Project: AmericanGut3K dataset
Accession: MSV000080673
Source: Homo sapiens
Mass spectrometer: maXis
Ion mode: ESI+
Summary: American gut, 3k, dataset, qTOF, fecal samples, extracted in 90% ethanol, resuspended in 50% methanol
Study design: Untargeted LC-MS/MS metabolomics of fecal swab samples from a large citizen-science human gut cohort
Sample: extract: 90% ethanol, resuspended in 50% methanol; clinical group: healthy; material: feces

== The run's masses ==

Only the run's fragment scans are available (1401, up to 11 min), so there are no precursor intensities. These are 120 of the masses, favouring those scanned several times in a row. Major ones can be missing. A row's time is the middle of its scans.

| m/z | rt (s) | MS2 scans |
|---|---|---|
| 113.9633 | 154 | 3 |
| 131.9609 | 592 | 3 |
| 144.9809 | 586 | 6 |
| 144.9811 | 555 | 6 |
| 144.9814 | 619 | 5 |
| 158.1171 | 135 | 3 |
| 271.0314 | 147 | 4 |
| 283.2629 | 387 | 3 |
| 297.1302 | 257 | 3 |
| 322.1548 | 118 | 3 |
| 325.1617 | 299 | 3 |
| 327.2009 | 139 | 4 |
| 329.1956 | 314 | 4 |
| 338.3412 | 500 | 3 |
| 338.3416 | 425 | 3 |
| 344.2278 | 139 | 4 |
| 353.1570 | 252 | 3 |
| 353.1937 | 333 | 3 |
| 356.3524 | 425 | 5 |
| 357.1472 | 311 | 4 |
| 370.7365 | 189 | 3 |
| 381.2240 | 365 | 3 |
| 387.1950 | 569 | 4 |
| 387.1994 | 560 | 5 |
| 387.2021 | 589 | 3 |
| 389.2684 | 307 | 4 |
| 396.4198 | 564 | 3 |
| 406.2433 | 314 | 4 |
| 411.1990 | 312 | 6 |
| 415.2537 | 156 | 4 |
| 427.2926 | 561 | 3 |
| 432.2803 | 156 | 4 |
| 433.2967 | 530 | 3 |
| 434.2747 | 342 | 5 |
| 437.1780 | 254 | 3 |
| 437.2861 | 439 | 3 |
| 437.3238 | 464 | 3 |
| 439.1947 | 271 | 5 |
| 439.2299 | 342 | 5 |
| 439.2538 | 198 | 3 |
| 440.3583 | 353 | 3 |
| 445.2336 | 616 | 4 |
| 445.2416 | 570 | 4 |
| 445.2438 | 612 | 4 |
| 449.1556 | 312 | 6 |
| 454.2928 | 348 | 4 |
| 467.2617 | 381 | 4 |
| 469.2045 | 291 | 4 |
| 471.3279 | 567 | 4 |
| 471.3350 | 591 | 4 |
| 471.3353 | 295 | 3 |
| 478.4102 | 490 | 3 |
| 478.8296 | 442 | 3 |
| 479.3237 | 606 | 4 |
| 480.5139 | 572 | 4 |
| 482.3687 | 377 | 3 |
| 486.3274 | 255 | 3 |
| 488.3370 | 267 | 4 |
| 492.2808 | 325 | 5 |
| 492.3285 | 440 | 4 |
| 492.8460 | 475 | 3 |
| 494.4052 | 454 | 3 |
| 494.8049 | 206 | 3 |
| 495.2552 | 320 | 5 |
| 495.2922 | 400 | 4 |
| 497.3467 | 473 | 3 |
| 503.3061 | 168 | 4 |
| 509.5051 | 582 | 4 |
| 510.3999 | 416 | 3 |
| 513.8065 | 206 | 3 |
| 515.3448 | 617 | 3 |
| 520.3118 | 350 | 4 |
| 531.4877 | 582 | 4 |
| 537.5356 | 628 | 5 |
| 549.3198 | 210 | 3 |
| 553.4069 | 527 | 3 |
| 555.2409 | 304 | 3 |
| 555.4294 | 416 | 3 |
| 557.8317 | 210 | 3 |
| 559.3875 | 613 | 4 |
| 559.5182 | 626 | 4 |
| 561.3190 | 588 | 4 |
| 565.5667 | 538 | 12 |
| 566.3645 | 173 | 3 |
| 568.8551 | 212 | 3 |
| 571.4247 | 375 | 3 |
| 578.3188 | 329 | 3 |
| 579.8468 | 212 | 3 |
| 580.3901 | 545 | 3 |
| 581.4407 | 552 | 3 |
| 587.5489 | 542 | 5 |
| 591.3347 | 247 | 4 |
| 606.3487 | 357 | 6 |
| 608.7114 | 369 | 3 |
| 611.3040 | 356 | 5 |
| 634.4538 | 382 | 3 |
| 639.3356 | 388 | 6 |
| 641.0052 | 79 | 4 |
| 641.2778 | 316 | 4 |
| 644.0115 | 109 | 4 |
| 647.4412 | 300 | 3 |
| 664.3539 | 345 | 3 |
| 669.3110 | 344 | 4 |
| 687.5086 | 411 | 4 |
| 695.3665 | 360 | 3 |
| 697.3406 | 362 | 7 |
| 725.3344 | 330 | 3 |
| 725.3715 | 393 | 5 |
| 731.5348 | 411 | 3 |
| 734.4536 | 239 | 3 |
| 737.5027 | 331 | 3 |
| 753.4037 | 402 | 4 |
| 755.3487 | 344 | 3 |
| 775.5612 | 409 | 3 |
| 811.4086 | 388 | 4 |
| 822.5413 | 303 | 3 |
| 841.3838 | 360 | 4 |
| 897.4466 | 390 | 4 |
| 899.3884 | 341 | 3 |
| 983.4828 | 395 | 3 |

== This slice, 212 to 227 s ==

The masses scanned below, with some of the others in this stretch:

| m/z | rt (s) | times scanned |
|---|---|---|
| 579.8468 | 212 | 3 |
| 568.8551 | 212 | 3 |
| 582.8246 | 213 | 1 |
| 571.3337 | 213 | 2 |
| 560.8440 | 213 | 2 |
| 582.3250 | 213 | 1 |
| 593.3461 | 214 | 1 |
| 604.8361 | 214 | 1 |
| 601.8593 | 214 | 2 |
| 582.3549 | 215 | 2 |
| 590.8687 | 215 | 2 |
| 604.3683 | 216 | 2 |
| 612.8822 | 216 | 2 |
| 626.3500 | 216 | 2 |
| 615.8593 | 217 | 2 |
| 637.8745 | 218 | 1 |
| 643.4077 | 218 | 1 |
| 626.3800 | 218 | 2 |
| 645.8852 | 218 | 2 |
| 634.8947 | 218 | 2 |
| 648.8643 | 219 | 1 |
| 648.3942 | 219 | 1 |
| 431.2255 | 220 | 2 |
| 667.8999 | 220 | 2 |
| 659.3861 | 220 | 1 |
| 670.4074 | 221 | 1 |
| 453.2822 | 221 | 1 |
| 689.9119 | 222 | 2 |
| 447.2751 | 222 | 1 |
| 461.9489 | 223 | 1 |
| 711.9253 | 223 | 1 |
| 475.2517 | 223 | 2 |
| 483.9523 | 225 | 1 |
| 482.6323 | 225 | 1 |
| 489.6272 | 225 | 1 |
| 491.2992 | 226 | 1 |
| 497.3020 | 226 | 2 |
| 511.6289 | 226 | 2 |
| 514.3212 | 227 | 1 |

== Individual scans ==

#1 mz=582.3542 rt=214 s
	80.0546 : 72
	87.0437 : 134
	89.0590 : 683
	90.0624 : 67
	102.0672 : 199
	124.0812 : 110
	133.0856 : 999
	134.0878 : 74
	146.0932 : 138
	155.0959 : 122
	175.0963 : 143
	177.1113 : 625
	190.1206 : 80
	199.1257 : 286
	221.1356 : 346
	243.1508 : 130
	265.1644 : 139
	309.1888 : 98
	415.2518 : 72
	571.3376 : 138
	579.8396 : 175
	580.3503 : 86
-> By mass alone: 89.0590 C4H9O2+, 87.0437 C4H7O2+. Possible markers: 89.0590 (polyethylene glycol unit).

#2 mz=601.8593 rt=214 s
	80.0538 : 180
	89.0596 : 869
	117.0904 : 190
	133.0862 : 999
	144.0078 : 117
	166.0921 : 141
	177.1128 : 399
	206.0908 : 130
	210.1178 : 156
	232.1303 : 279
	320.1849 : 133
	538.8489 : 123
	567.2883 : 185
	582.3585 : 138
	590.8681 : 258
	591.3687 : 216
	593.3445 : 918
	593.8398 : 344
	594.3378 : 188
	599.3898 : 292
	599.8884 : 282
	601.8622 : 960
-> By mass alone: 133.0862 C6H13O3+, 89.0596 C4H9O2+. Possible markers: 133.0862 (polyethylene glycol unit), 89.0596 (polyethylene glycol unit).

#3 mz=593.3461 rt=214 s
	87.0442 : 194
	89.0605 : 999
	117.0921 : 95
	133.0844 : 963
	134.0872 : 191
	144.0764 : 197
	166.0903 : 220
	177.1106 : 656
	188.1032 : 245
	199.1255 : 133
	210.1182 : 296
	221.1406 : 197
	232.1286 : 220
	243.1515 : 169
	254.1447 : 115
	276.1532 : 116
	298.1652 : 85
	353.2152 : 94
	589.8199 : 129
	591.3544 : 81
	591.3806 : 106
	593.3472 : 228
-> By mass alone: 89.0605 C4H9O2+, 87.0442 C4H7O2+. Possible markers: 89.0605 (polyethylene glycol unit).

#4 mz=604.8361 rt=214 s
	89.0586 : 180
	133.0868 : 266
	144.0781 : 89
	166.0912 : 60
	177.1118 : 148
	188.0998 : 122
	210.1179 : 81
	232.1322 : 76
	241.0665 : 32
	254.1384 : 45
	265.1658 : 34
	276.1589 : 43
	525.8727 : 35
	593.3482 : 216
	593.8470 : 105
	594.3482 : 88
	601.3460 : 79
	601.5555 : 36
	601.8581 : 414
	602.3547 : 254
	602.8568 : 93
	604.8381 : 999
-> By mass alone: 89.0586 C4H9O2+. Possible markers: 89.0586 (polyethylene glycol unit).

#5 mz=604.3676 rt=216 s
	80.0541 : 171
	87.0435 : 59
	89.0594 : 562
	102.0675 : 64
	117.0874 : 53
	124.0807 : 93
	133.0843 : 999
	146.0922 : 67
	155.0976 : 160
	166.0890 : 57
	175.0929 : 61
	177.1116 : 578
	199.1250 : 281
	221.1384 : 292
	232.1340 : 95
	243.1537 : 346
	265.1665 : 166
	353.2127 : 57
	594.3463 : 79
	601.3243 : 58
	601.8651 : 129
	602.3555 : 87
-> Tentative composition C30H54NO11+. A better scan would help confirm this.

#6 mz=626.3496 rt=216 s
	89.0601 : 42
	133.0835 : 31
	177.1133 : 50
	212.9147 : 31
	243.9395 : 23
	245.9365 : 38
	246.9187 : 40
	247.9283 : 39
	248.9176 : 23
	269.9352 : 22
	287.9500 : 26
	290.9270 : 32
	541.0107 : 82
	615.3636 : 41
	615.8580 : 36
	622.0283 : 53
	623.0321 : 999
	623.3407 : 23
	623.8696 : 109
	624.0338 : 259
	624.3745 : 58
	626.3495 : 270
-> Tentative composition C30H53NNaO11+. This ion alone may not settle the call. Much of the strong signal is not assigned to this ion.

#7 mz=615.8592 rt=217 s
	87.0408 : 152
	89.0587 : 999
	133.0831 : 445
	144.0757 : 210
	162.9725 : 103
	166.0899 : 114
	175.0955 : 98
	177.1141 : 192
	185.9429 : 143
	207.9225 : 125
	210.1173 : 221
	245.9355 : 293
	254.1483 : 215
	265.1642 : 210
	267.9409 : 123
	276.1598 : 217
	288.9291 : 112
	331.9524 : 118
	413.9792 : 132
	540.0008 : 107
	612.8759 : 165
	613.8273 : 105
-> By mass alone: 144.0757 C5H10N3O2+, 89.0587 C4H9O2+. Possible markers: 89.0587 (polyethylene glycol unit).

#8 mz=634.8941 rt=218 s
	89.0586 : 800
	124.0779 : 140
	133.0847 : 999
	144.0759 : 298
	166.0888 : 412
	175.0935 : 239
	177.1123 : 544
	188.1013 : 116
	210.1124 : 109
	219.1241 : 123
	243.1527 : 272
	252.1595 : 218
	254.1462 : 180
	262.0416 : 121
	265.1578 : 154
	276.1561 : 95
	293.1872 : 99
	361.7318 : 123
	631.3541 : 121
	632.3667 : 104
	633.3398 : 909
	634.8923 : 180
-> By mass alone: 144.0759 C5H10N3O2+, 89.0586 C4H9O2+. Possible markers: 89.0586 (polyethylene glycol unit).

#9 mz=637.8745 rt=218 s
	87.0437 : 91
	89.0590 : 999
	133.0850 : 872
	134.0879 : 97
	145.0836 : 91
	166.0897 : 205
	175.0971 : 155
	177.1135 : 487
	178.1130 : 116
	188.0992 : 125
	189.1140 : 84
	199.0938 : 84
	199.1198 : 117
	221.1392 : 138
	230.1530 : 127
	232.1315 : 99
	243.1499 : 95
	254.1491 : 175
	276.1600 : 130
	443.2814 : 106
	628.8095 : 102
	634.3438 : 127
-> By mass alone: 89.0590 C4H9O2+, 87.0437 C4H7O2+. Possible markers: 89.0590 (polyethylene glycol unit).

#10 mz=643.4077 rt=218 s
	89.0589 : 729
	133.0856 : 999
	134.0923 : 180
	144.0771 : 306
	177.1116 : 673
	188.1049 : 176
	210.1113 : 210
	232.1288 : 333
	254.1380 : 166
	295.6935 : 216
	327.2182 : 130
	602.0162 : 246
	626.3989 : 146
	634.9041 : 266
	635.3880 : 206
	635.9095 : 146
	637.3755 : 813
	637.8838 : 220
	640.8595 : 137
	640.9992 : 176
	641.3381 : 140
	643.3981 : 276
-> By mass alone: 89.0589 C4H9O2+. Possible markers: 89.0589 (polyethylene glycol unit).

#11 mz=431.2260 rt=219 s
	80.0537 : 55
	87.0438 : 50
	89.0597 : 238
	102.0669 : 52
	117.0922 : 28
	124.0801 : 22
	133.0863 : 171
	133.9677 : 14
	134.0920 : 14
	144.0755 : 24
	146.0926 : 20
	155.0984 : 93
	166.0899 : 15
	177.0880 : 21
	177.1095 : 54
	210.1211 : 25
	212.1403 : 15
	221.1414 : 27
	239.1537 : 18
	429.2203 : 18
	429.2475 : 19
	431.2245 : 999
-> Ion C19H36NaO9+, likely [M+Na]+ of C19H36O9; structure open. This ion alone may not settle the call.
Peak formulas, by exact mass:
- m/z 87.0438 C4H7O2+
- m/z 89.0597 C4H9O2+
- m/z 133.0863 C6H13O3+
- m/z 177.0880 C9H14NaO2+

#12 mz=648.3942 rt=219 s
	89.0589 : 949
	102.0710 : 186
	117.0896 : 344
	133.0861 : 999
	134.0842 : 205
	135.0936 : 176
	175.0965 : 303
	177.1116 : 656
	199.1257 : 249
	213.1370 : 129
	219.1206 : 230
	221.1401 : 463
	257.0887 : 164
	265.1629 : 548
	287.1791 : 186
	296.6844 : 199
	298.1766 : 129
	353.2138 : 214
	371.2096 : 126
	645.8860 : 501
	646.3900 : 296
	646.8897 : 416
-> Tentative composition C32H58NO12+.
Peak formulas, by exact mass:
- m/z 89.0589 C4H9O2+
- m/z 133.0861 C6H13O3+
- m/z 175.0965 C8H15O4+
- m/z 177.1116 C8H17O4+
- m/z 221.1401 C13H19NO2+•
- m/z 257.0887 C11H15NO6+•
- m/z 265.1629 C12H25O6+
- m/z 287.1791 C22H23+
- m/z 298.1766 C16H26O5+•
- m/z 353.2138 C26H27N+•

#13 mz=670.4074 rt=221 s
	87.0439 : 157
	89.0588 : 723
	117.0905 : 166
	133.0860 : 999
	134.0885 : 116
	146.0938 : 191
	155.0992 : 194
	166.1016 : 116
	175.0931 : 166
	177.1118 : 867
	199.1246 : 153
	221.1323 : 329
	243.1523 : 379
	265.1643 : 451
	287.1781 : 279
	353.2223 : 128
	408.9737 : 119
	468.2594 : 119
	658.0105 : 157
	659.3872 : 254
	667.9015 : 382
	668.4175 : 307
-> By mass alone: 133.0860 C6H13O3+, 89.0588 C4H9O2+, 87.0439 C4H7O2+. Possible markers: 133.0860 (polyethylene glycol unit), 89.0588 (polyethylene glycol unit).

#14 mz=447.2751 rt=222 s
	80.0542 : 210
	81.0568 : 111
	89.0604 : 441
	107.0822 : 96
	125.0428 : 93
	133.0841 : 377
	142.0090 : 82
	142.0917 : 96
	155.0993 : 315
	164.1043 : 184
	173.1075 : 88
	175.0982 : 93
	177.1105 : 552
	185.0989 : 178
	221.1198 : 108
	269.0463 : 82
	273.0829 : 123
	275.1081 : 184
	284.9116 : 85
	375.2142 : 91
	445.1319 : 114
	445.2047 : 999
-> Tentative composition C26H39O6+. A better scan would help confirm this. Much of the strong signal is not assigned to this ion.

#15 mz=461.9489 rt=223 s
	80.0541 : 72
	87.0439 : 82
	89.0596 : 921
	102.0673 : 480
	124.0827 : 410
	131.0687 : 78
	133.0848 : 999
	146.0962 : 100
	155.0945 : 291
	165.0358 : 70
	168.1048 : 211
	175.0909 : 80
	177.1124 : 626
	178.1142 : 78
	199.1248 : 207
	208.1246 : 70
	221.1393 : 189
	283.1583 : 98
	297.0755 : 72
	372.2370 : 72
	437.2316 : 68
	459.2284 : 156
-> By mass alone: 146.0962 C10H12N+, 89.0596 C4H9O2+, 87.0439 C4H7O2+. Possible markers: 89.0596 (polyethylene glycol unit).

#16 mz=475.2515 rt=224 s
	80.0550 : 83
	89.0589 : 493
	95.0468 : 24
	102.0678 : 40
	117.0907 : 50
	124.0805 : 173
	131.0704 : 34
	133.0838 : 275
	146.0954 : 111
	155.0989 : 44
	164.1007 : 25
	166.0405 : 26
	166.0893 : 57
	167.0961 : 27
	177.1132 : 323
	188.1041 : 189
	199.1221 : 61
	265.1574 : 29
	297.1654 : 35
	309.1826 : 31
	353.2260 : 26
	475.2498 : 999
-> Tentative composition C21H40NaO10+. This ion alone may not settle the call.

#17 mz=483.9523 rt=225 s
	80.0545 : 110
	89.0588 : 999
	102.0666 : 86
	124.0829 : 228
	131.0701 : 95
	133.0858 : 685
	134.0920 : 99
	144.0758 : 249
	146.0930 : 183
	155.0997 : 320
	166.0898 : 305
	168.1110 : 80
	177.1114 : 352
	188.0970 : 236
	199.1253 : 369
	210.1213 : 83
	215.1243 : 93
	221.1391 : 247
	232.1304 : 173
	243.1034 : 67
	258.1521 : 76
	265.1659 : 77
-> By mass alone: 144.0758 C5H10N3O2+, 89.0588 C4H9O2+. Possible markers: 89.0588 (polyethylene glycol unit).

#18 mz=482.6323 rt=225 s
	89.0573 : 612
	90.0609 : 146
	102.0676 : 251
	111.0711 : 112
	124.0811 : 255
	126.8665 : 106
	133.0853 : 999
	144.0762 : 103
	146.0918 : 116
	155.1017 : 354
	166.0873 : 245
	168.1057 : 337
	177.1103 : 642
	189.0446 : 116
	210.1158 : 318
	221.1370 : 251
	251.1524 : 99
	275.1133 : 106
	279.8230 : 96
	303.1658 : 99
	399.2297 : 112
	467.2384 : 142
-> By mass alone: 146.0918 C5H12N3O2+, 144.0762 C5H10N3O2+.

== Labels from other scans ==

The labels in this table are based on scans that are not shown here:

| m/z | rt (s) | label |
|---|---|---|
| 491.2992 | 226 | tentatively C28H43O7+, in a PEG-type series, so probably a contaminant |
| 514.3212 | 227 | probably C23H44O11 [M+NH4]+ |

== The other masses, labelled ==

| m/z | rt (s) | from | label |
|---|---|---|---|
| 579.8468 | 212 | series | likely a PEG-type polymer or detergent, in a series with steps of C2H4O |
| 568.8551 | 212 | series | likely a PEG-type polymer or detergent, in a series with steps of C2H4O |
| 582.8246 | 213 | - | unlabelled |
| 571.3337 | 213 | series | likely a PEG-type polymer or detergent, in a series with steps of C2H4O |
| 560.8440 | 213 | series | likely a PEG-type polymer or detergent, in a series with steps of C2H4O |
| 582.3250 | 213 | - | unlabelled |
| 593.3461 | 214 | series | likely a PEG-type polymer or detergent, in a series with steps of C2H4O |
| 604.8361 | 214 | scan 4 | unlabelled |
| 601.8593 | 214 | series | likely a PEG-type polymer or detergent, in a series with steps of C2H4O |
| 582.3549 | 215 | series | likely a PEG-type polymer or detergent, in a series with steps of C2H4O |
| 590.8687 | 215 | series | likely a PEG-type polymer or detergent, in a series with steps of C2H4O |
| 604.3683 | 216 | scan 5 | tentatively C30H54NO11+, in a PEG-type series, so probably a contaminant |
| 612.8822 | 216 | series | likely a PEG-type polymer or detergent, in a series with steps of C2H4O |
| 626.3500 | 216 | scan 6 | tentatively C30H53NNaO11+ (the spectrum may be mixed) |
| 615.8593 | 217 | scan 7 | unlabelled |
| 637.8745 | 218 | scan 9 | unlabelled |
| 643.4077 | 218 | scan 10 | unlabelled |
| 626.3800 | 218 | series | likely a PEG-type polymer or detergent, in a series with steps of C2H4O |
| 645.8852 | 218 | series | likely a PEG-type polymer or detergent, in a series with steps of C2H4O |
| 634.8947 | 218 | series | likely a PEG-type polymer or detergent, in a series with steps of C2H4O |
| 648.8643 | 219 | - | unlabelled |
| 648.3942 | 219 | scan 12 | tentatively C32H58NO12+, in a PEG-type series, so probably a contaminant |
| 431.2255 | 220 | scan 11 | probably C19H36O9 [M+Na]+ |
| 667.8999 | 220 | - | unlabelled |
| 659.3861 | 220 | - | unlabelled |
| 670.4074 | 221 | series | likely a PEG-type polymer or detergent, in a series with steps of C2H4O |
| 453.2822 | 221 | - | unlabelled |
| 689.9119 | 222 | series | likely a PEG-type polymer or detergent, in a series with steps of C2H4O |
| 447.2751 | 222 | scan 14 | tentatively C26H39O6+ (the spectrum may be mixed) |
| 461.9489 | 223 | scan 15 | unlabelled |
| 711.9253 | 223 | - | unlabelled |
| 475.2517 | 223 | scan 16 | tentatively C21H40NaO10+ |
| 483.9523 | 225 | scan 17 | unlabelled |
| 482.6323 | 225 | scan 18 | unlabelled |
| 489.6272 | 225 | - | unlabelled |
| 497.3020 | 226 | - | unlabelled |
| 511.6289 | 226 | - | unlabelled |